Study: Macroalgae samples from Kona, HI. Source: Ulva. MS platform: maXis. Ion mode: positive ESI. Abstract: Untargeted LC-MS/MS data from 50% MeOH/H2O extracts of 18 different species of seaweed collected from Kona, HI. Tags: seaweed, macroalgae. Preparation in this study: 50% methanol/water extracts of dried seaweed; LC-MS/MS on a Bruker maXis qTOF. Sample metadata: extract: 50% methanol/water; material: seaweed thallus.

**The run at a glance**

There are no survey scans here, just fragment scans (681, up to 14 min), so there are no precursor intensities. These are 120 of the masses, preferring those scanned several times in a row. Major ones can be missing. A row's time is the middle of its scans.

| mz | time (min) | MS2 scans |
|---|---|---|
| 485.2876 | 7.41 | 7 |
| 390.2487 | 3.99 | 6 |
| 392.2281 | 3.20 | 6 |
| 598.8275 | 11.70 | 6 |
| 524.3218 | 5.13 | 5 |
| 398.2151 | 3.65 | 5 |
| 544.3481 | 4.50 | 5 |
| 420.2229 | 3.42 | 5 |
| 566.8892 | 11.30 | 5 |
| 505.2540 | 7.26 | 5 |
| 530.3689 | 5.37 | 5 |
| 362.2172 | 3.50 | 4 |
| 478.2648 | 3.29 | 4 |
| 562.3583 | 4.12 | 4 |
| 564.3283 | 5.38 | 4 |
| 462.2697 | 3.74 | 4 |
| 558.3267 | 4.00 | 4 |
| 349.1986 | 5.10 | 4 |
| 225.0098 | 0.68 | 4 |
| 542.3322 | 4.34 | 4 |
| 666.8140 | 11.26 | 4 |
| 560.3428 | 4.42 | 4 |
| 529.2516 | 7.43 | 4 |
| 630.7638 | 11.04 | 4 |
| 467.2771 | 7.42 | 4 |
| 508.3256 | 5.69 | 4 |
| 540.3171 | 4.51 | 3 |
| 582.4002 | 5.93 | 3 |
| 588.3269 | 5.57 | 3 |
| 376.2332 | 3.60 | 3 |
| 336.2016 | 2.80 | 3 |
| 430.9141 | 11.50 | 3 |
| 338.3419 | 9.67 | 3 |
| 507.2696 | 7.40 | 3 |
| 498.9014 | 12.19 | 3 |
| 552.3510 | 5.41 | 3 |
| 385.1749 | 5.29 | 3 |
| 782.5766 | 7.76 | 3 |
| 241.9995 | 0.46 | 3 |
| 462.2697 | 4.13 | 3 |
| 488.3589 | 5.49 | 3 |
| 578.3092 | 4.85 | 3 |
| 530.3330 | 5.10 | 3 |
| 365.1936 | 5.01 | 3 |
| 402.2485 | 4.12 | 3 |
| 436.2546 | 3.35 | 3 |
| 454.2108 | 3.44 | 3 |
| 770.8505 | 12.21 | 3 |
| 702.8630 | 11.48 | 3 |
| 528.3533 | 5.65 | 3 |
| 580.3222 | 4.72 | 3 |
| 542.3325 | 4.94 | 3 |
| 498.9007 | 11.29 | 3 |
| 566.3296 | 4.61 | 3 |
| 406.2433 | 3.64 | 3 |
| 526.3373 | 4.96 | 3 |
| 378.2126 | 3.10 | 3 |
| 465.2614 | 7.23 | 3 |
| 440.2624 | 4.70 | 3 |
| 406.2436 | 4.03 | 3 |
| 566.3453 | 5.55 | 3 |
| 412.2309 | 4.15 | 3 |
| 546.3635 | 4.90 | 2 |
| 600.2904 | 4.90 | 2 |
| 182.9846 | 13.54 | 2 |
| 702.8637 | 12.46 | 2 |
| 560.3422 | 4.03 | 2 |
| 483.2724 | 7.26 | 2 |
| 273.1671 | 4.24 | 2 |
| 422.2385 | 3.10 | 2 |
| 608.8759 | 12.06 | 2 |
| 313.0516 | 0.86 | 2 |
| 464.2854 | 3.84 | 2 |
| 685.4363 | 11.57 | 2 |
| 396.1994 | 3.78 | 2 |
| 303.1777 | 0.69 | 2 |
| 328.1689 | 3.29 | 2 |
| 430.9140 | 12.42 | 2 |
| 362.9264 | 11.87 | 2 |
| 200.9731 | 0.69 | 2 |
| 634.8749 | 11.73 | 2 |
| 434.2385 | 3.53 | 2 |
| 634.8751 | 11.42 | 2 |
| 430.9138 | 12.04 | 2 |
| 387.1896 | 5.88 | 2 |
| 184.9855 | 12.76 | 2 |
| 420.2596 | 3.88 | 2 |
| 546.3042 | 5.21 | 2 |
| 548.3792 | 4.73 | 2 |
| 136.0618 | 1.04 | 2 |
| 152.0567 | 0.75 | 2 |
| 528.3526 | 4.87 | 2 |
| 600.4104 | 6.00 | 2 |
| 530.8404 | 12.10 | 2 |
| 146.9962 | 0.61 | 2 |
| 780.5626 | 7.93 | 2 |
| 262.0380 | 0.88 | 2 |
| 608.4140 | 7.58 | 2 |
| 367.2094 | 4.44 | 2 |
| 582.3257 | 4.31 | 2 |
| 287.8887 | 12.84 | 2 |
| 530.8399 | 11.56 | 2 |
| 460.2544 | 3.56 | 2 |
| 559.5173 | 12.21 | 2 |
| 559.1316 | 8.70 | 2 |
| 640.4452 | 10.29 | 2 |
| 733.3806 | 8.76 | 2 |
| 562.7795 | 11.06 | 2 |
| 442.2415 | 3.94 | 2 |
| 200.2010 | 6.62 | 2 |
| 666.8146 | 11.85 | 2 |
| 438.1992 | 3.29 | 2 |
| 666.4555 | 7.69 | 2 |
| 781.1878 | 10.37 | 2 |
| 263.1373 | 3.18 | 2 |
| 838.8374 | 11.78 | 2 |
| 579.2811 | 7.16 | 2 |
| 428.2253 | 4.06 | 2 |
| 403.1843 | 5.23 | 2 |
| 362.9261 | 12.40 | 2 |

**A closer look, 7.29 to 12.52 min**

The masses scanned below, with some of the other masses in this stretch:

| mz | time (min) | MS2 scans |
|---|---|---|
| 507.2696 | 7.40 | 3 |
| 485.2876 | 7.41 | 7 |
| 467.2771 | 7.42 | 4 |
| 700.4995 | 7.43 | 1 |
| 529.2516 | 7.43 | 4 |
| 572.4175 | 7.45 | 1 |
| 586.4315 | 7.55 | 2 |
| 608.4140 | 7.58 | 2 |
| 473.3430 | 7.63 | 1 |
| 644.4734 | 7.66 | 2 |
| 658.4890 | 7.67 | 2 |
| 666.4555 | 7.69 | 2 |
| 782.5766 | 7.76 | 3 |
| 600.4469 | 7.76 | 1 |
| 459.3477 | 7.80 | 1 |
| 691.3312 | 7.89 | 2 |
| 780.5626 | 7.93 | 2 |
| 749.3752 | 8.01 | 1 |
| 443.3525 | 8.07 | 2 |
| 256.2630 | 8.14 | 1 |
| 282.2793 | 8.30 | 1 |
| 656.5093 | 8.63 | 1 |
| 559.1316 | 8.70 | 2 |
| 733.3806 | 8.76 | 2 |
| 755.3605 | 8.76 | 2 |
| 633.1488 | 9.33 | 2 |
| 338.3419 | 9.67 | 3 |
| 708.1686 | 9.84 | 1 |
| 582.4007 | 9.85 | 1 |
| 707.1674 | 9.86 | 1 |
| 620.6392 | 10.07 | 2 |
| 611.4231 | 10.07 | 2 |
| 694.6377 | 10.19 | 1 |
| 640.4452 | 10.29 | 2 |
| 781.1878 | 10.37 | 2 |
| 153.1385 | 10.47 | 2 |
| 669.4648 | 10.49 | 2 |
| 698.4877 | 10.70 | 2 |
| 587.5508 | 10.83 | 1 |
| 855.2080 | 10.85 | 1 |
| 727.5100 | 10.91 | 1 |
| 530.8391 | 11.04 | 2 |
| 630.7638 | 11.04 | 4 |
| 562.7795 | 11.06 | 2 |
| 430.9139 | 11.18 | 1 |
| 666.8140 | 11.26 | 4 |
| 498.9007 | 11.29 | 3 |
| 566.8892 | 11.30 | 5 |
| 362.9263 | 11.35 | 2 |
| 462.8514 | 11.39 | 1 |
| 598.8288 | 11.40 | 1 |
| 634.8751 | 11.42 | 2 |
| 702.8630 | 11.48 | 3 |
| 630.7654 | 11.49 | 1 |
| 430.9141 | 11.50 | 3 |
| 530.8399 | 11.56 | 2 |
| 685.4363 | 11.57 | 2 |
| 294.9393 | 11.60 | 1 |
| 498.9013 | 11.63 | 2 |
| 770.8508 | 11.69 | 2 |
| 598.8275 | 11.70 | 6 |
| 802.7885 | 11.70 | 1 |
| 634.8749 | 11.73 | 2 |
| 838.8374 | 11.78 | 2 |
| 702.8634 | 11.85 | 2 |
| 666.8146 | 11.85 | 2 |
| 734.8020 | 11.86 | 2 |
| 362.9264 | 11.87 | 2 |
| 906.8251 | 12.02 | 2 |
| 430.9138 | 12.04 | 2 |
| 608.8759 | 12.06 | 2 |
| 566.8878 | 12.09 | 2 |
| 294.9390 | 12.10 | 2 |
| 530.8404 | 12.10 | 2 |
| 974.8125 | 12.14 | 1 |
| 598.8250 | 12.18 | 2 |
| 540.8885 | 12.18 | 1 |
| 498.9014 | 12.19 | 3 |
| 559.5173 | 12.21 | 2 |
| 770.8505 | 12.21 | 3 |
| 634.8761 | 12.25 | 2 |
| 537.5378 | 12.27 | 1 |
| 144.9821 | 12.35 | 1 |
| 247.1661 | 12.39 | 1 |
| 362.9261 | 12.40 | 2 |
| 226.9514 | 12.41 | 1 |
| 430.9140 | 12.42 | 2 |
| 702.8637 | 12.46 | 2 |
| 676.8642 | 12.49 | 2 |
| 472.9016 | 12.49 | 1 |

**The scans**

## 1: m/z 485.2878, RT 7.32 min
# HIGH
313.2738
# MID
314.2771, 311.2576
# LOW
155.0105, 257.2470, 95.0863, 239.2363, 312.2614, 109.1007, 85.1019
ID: [M+H]+ of LPG 16:0, C22H45O9P; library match, given at the level the spectrum supports.
Peak formulas, by exact mass: 109.1007 C8H13+; 155.0105 C3H8O5P+; 239.2363 C16H31O+; 257.2470 C16H33O2+; 313.2738 C19H37O3+

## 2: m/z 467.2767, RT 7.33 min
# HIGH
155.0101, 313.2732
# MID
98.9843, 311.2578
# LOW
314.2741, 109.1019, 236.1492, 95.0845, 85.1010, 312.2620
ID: Elutes with scan 1, and together they fit one molecule, C22H45O9P, as [M+H]+ there and [M+H-H2O]+ here. The ion is then C22H44O8P+.
Peak formulas, by exact mass: 85.1010 C6H13+; 95.0845 C7H11+; 98.9843 H4O4P+; 109.1019 C8H13+; 155.0101 C3H8O5P+; 311.2578 C19H35O3+; 313.2732 C19H37O3+

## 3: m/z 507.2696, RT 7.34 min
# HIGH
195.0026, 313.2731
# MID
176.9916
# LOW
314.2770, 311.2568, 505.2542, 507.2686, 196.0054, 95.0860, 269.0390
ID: Appears at about the same time as scan 1, and the two masses fit one molecule, C22H45O9P, as [M+H]+ there and [M+Na]+ here. Probably LPG 16:0, C22H45O9P, as [M+Na]+. (p = 0.84).
Peak formulas, by exact mass: 176.9916 C3H7NaO5P+; 195.0026 C3H9NaO6P+; 313.2731 C19H37O3+; 507.2686 C22H45NaO9P+ precursor

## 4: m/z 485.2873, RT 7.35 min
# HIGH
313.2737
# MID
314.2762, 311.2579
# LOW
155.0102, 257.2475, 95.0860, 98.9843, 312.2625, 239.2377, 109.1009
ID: C22H45O9P, seen as [M+H]+: LPG 16:0.
Peak formulas, by exact mass: 109.1009 C8H13+; 155.0102 C3H8O5P+; 239.2377 C16H31O+; 257.2475 C16H33O2+; 313.2737 C19H37O3+

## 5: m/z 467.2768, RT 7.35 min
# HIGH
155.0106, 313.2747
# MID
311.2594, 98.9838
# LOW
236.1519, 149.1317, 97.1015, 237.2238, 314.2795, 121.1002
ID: Appears at about the same time as scan 1, and together they fit one molecule, C22H45O9P, as [M+H]+ there and [M+H-H2O]+ here. The ion is then C22H44O8P+.
Peak formulas, by exact mass: 97.1015 C7H13+; 98.9838 H4O4P+; 121.1002 C9H13+; 149.1317 C11H17+; 155.0106 C3H8O5P+; 311.2594 C19H35O3+; 313.2747 C19H37O3+

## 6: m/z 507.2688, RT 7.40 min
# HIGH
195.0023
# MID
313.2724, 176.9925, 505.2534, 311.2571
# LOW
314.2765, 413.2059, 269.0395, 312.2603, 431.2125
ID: Elutes with scan 1, and together they fit one molecule, C22H45O9P, as [M+H]+ there and [M+Na]+ here. Probably LPG 16:0, C22H45O9P, as [M+Na]+. (p = 0.81).
Peak formulas, by exact mass: 176.9925 C3H7NaO5P+; 195.0023 C3H9NaO6P+; 311.2571 C19H35O3+; 313.2724 C19H37O3+

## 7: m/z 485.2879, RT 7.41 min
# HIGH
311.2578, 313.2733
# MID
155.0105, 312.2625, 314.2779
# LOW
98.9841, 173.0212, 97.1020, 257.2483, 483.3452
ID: Probably LPG 16:0, C22H45O9P, as [M+H]+. (p = 0.76).
Peak formulas, by exact mass: 97.1020 C7H13+; 98.9841 H4O4P+; 155.0105 C3H8O5P+; 173.0212 C3H10O6P+; 257.2483 C16H33O2+; 311.2578 C19H35O3+; 313.2733 C19H37O3+

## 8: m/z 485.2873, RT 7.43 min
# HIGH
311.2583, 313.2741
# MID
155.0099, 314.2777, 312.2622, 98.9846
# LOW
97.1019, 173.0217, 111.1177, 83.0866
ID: Probably LPG 16:0, C22H45O9P, as [M+H]+. (p = 0.76).
Peak formulas, by exact mass: 97.1019 C7H13+; 98.9846 H4O4P+; 155.0099 C3H8O5P+; 173.0217 C3H10O6P+; 311.2583 C19H35O3+; 313.2741 C19H37O3+

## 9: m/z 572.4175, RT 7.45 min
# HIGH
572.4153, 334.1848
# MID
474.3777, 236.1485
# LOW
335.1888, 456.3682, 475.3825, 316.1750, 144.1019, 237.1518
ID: Best ion formula, uncertain: C31H58NO8+.
Peak formulas, by exact mass: 144.1019 C7H14NO2+; 316.1750 C15H26NO6+; 334.1848 C15H28NO7+; 456.3682 C26H50NO5+; 474.3777 C26H52NO6+; 572.4153 C31H58NO8+ precursor

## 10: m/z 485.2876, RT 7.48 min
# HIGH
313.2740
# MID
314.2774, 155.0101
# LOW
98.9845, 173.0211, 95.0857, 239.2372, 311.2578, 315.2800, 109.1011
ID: [M+H]+ of LPG 16:0, C22H45O9P; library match, given at the level the spectrum supports.
Peak formulas, by exact mass: 109.1011 C8H13+; 155.0101 C3H8O5P+; 173.0211 C3H10O6P+; 239.2372 C16H31O+; 313.2740 C19H37O3+

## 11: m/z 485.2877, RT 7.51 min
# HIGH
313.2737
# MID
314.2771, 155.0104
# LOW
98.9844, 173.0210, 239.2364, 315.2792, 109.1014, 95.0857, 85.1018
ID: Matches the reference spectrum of LPG 16:0: C22H45O9P, ion [M+H]+.
Peak formulas, by exact mass: 109.1014 C8H13+; 155.0104 C3H8O5P+; 173.0210 C3H10O6P+; 239.2364 C16H31O+; 313.2737 C19H37O3+

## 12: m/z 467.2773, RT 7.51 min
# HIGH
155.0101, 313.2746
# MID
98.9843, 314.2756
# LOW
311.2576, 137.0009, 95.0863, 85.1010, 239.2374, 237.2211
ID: Appears at about the same time as scan 1, and the two masses fit one molecule, C22H45O9P, as [M+H]+ there and [M+H-H2O]+ here. That would make the ion C22H44O8P+.
Peak formulas, by exact mass: 85.1010 C6H13+; 95.0863 C7H11+; 98.9843 H4O4P+; 155.0101 C3H8O5P+; 311.2576 C19H35O3+; 313.2746 C19H37O3+

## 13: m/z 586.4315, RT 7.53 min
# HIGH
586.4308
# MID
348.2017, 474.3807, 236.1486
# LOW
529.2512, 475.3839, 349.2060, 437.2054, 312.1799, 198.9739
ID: Formula candidates: C32H60NO8+, score 0.61. Assuming C32H60NO8+: assigned product ions: 474.3807 C26H52NO6+, 348.2017 C16H30NO7+, 312.1799 C16H26NO5+. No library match.

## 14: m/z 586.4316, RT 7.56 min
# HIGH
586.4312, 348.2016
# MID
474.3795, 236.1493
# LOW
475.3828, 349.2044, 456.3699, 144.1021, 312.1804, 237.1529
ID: Formula candidates: C32H60NO8+, score 0.61. Assuming C32H60NO8+: assigned ions: 474.3795 C26H52NO6+, 456.3699 C26H50NO5+, 348.2016 C16H30NO7+, 312.1804 C16H26NO5+. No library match.

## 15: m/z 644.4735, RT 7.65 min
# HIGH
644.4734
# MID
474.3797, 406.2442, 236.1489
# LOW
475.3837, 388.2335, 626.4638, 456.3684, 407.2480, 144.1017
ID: Level 4: C35H65NO9 | [M+H]+.
Peak formulas, by exact mass: 144.1017 C7H14NO2+; 388.2335 C19H34NO7+; 406.2442 C19H36NO8+; 456.3684 C26H50NO5+; 474.3797 C26H52NO6+; 626.4638 C35H64NO8+; 644.4734 C35H66NO9+ precursor

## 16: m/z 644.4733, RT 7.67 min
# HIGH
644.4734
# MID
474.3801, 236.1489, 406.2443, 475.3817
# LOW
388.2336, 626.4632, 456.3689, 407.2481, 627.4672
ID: Precursor loses H2O to 626.4632. Formula: undetermined. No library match.

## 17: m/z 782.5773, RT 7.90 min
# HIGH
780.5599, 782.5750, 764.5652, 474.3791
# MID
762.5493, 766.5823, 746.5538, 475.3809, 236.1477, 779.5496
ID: Precursor loses H2O to 764.5652, 2 H2O to 746.5538. Formula: undetermined. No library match.

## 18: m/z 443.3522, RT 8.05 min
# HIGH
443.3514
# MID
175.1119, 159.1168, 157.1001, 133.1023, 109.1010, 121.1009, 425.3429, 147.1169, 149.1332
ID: Best ion formula, uncertain: C29H47O3+. (p = 0.77).
Peak formulas, by exact mass: 109.1010 C8H13+; 121.1009 C9H13+; 147.1169 C11H15+; 149.1332 C11H17+; 157.1001 C12H13+; 159.1168 C12H15+; 175.1119 C12H15O+; 425.3429 C29H45O2+; 443.3514 C29H47O3+ precursor

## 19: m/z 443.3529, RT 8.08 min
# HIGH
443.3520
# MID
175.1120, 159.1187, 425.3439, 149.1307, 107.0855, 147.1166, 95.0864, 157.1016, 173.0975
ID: Ion formula C29H47O3+; adduct and structure open. (p = 0.98). Likely class: Steroids and steroid derivatives.
Peak formulas, by exact mass: 95.0864 C7H11+; 107.0855 C8H11+; 147.1166 C11H15+; 157.1016 C12H13+; 175.1120 C12H15O+; 443.3520 C29H47O3+ precursor

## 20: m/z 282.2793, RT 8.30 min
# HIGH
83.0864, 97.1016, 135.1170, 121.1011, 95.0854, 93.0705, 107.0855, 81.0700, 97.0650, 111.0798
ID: A weak lead: FA 18:1 amide, C18H35NO, [M+H]+. (p = 0.51).
Peak formulas, by exact mass: 81.0700 C6H9+; 83.0864 C6H11+; 93.0705 C7H9+; 95.0854 C7H11+; 97.0650 C6H9O+; 97.1016 C7H13+; 107.0855 C8H11+; 111.0798 C7H11O+; 121.1011 C9H13+; 135.1170 C10H15+

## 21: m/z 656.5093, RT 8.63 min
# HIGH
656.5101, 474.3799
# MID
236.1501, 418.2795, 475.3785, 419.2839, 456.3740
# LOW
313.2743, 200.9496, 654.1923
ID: Likely formula C37H69NO8 ([M+H]+, ion C37H70NO8+). (p = 0.70).
Peak formulas, by exact mass: 313.2743 C19H37O3+; 418.2795 C21H40NO7+; 474.3799 C26H52NO6+; 656.5101 C37H70NO8+ precursor

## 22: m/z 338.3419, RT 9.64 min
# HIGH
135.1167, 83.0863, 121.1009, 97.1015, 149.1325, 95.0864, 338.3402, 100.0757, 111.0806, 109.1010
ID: Likely formula C22H43NO ([M+H]+, ion C22H44NO+). (p = 0.97).
Peak formulas, by exact mass: 83.0863 C6H11+; 95.0864 C7H11+; 97.1015 C7H13+; 100.0757 C5H10NO+; 109.1010 C8H13+; 111.0806 C7H11O+; 121.1009 C9H13+; 135.1167 C10H15+; 149.1325 C11H17+; 338.3402 C22H44NO+ precursor

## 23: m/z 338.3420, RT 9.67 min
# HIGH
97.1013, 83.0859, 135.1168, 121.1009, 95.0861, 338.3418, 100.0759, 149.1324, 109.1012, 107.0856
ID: Likely formula C22H43NO ([M+H]+, ion C22H44NO+). (p = 0.98). Likely class: Fatty Acyls.
Peak formulas, by exact mass: 83.0859 C6H11+; 95.0861 C7H11+; 97.1013 C7H13+; 100.0759 C5H10NO+; 107.0856 C8H11+; 109.1012 C8H13+; 121.1009 C9H13+; 135.1168 C10H15+; 149.1324 C11H17+; 338.3418 C22H44NO+ precursor

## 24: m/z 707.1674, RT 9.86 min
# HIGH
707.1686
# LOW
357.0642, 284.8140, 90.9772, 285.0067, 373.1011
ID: Likely siloxane background ion. A better scan would help confirm this. (p = 0.93)

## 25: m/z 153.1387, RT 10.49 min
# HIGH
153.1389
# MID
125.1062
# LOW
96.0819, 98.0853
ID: Ion formula C9H17N2+; adduct and structure open. A better scan would help confirm this.

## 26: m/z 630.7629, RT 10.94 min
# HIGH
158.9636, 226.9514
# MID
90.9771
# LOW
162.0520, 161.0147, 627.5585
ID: Likely inorganic or metal-containing ion. (p = 0.80)

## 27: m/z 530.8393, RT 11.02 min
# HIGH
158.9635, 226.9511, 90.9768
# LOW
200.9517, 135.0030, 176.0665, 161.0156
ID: Probably not a sample metabolite as such: salt cluster ion, C5H9O12Cl2Na7K+. (p = 0.85)

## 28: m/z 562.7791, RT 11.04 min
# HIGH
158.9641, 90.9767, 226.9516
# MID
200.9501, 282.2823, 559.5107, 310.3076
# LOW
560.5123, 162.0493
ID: Likely inorganic or metal-containing ion. (p = 0.80)

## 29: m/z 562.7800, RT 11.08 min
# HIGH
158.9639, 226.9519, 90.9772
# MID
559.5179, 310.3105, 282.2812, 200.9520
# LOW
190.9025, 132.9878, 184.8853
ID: Likely inorganic or metal-containing ion. (p = 0.80)

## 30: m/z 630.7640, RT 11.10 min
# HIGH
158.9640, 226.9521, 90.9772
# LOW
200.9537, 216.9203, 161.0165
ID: Likely inorganic or metal-containing ion. (p = 0.80)

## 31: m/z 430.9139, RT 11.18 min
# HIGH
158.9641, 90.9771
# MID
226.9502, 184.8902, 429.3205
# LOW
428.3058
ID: Likely salt cluster ion. (p = 0.84)

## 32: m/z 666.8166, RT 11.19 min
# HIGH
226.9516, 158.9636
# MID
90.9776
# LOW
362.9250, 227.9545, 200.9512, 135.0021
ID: Likely inorganic or metal-containing ion. (p = 0.80)

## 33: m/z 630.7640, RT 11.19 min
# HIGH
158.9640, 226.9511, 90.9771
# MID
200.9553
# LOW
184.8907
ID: Likely inorganic or metal-containing ion. (p = 0.80)

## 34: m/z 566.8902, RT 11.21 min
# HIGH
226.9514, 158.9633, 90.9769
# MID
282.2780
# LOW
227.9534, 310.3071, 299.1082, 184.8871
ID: Likely salt cluster ion. (p = 0.80)

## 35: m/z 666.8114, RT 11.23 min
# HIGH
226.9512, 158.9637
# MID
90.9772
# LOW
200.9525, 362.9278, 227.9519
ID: Likely inorganic or metal-containing ion. (p = 0.80)

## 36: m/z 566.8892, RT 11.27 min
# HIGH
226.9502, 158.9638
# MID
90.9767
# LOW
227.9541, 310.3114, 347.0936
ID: Likely salt cluster ion. (p = 0.80)

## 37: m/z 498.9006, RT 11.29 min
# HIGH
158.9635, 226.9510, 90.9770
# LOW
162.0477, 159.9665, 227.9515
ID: Likely salt cluster ion. (p = 0.96)

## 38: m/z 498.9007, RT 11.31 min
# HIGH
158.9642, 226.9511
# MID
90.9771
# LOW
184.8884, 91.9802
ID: Likely salt cluster ion. (p = 0.96)

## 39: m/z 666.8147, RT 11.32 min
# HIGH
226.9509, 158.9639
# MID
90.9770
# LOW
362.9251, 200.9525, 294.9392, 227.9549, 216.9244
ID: Likely inorganic or metal-containing ion. (p = 0.80)

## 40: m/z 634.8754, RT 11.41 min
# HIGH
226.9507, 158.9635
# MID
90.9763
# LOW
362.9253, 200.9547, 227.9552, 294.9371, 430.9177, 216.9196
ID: Likely salt cluster ion. (p = 0.80)

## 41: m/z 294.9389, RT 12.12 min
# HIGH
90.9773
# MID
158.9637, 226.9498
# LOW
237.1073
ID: Likely salt cluster ion. (p = 0.80)

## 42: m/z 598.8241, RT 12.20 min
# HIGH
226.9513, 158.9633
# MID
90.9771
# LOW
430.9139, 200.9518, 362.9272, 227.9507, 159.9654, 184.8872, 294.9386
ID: Likely inorganic or metal-containing ion. (p = 0.80)

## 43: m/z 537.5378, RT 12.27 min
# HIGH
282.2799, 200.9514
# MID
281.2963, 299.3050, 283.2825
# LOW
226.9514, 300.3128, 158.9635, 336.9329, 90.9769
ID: [M+H]+ of C34H68N2O2; a weak lead is N-[2-(hexadecanoylamino)ethyl]hexadecanamide, CCCCCCCCCCCCCCCC(=O)NCCNC(=O)CCCCCCCCCCCCCCC or something close to it. (p = 0.66).
Peak formulas, by exact mass: 281.2963 C18H37N2+; 282.2799 C18H36NO+; 299.3050 C18H39N2O+

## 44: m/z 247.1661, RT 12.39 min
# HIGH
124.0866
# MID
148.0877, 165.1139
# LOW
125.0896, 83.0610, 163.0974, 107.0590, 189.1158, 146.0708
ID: Best ion formula, uncertain: C12H19N6+. (p = 0.74).
Peak formulas, by exact mass: 83.0610 C4H7N2+; 124.0866 C6H10N3+; 148.0877 C8H10N3+; 165.1139 C8H13N4+

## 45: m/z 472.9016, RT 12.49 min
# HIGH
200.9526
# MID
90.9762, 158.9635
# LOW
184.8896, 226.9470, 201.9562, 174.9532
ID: Likely inorganic or metal-containing ion. (p = 0.80)

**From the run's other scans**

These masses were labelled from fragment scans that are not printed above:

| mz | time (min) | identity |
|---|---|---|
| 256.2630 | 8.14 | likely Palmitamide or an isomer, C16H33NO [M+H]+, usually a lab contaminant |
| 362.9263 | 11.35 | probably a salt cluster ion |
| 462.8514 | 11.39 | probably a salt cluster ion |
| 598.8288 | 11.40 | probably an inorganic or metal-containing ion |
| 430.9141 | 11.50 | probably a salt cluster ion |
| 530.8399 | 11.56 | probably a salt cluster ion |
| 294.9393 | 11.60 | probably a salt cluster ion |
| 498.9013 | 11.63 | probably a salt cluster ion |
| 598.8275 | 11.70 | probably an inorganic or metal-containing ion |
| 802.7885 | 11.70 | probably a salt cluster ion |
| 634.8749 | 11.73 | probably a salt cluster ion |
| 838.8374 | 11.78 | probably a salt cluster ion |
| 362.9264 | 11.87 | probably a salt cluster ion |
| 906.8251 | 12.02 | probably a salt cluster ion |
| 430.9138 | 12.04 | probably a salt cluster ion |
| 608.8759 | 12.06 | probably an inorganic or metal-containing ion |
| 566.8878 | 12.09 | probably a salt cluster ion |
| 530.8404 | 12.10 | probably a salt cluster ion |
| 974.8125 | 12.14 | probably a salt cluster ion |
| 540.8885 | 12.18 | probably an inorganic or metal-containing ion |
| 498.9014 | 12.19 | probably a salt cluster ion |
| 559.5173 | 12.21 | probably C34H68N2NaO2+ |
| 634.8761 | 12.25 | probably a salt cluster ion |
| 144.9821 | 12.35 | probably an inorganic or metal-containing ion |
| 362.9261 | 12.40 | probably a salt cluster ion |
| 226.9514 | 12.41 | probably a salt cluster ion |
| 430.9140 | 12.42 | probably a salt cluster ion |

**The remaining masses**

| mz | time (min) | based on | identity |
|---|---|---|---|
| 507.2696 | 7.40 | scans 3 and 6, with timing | probably [M+Na]+ of the molecule that gives 485.2876 (putatively LPG 16:0) |
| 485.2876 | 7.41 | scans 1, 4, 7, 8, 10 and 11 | putatively LPG 16:0, C22H45O9P [M+H]+ |
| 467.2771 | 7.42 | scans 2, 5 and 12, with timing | probably [M+H-H2O]+ of the molecule that gives 485.2876 (putatively LPG 16:0) |
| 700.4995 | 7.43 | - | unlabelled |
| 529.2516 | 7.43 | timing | probably [M+2Na-H]+ of the molecule that gives 485.2876 (putatively LPG 16:0) |
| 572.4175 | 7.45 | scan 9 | tentatively C31H58NO8+ |
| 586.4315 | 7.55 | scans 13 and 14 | unlabelled |
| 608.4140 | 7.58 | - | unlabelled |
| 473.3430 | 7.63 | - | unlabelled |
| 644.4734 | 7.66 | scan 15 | probably C35H65NO9 [M+H]+ |
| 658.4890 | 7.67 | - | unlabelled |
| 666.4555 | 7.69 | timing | probably [M+Na]+ of the molecule that gives 644.4734 (C35H65NO9) |
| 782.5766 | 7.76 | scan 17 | unlabelled |
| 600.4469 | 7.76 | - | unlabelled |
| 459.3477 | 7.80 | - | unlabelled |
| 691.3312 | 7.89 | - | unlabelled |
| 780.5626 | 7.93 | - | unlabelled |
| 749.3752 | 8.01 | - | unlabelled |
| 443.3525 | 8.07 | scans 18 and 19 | tentatively C29H47O3+ |
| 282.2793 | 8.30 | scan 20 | tentatively FA 18:1 amide, C18H35NO [M+H]+, usually a lab contaminant |
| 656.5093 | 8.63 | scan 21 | probably C37H69NO8 [M+H]+ |
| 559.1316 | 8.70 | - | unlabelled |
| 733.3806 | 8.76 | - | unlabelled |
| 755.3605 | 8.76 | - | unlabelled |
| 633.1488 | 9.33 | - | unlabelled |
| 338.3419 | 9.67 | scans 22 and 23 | probably C22H43NO [M+H]+ |
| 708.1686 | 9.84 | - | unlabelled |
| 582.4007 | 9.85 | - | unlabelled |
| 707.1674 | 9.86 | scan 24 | probably a siloxane background ion |
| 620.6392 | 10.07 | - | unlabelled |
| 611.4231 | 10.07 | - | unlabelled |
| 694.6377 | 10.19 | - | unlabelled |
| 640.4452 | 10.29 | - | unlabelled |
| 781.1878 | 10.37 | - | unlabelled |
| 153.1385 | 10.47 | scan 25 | probably C9H17N2+ |
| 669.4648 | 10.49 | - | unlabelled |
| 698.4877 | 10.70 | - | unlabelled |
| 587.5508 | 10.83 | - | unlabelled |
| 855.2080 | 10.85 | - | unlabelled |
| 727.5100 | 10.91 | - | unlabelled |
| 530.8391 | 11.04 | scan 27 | probably a salt cluster ion |
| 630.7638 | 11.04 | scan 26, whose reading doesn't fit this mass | unlabelled |
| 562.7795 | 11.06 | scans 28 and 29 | probably an inorganic or metal-containing ion |
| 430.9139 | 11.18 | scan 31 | probably a salt cluster ion |
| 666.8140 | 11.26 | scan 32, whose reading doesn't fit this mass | unlabelled |
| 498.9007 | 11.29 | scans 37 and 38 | probably a salt cluster ion |
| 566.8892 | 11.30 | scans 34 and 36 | probably a salt cluster ion |
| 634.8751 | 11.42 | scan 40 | probably a salt cluster ion |
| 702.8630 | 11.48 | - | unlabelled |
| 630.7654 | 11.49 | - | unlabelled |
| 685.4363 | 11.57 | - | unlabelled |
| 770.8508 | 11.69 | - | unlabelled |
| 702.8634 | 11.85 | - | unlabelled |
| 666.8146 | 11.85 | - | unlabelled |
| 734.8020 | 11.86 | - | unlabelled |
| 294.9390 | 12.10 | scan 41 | probably a salt cluster ion |
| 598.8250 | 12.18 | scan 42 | probably an inorganic or metal-containing ion |
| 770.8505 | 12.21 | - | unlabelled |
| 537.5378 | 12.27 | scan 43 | tentatively N-[2-(hexadecanoylamino)ethyl]hexadecanamide or an isomer, C34H68N2O2 [M+H]+, usually a lab contaminant |
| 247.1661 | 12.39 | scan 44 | tentatively C12H19N6+ |
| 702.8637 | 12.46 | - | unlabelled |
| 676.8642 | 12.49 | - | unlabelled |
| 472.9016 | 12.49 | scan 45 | probably an inorganic or metal-containing ion |

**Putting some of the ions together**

- At 7.41 min, 4 masses probably come from one molecule, putatively LPG 16:0 (C22H45O9P): 485.2876 [M+H]+, 507.2696 [M+Na]+, 467.2771 [M+H-H2O]+ and 529.2516 [M+2Na-H]+.
- At 7.66 min, 2 masses probably come from one molecule, C35H65NO9: 644.4734 [M+H]+ and 666.4555 [M+Na]+.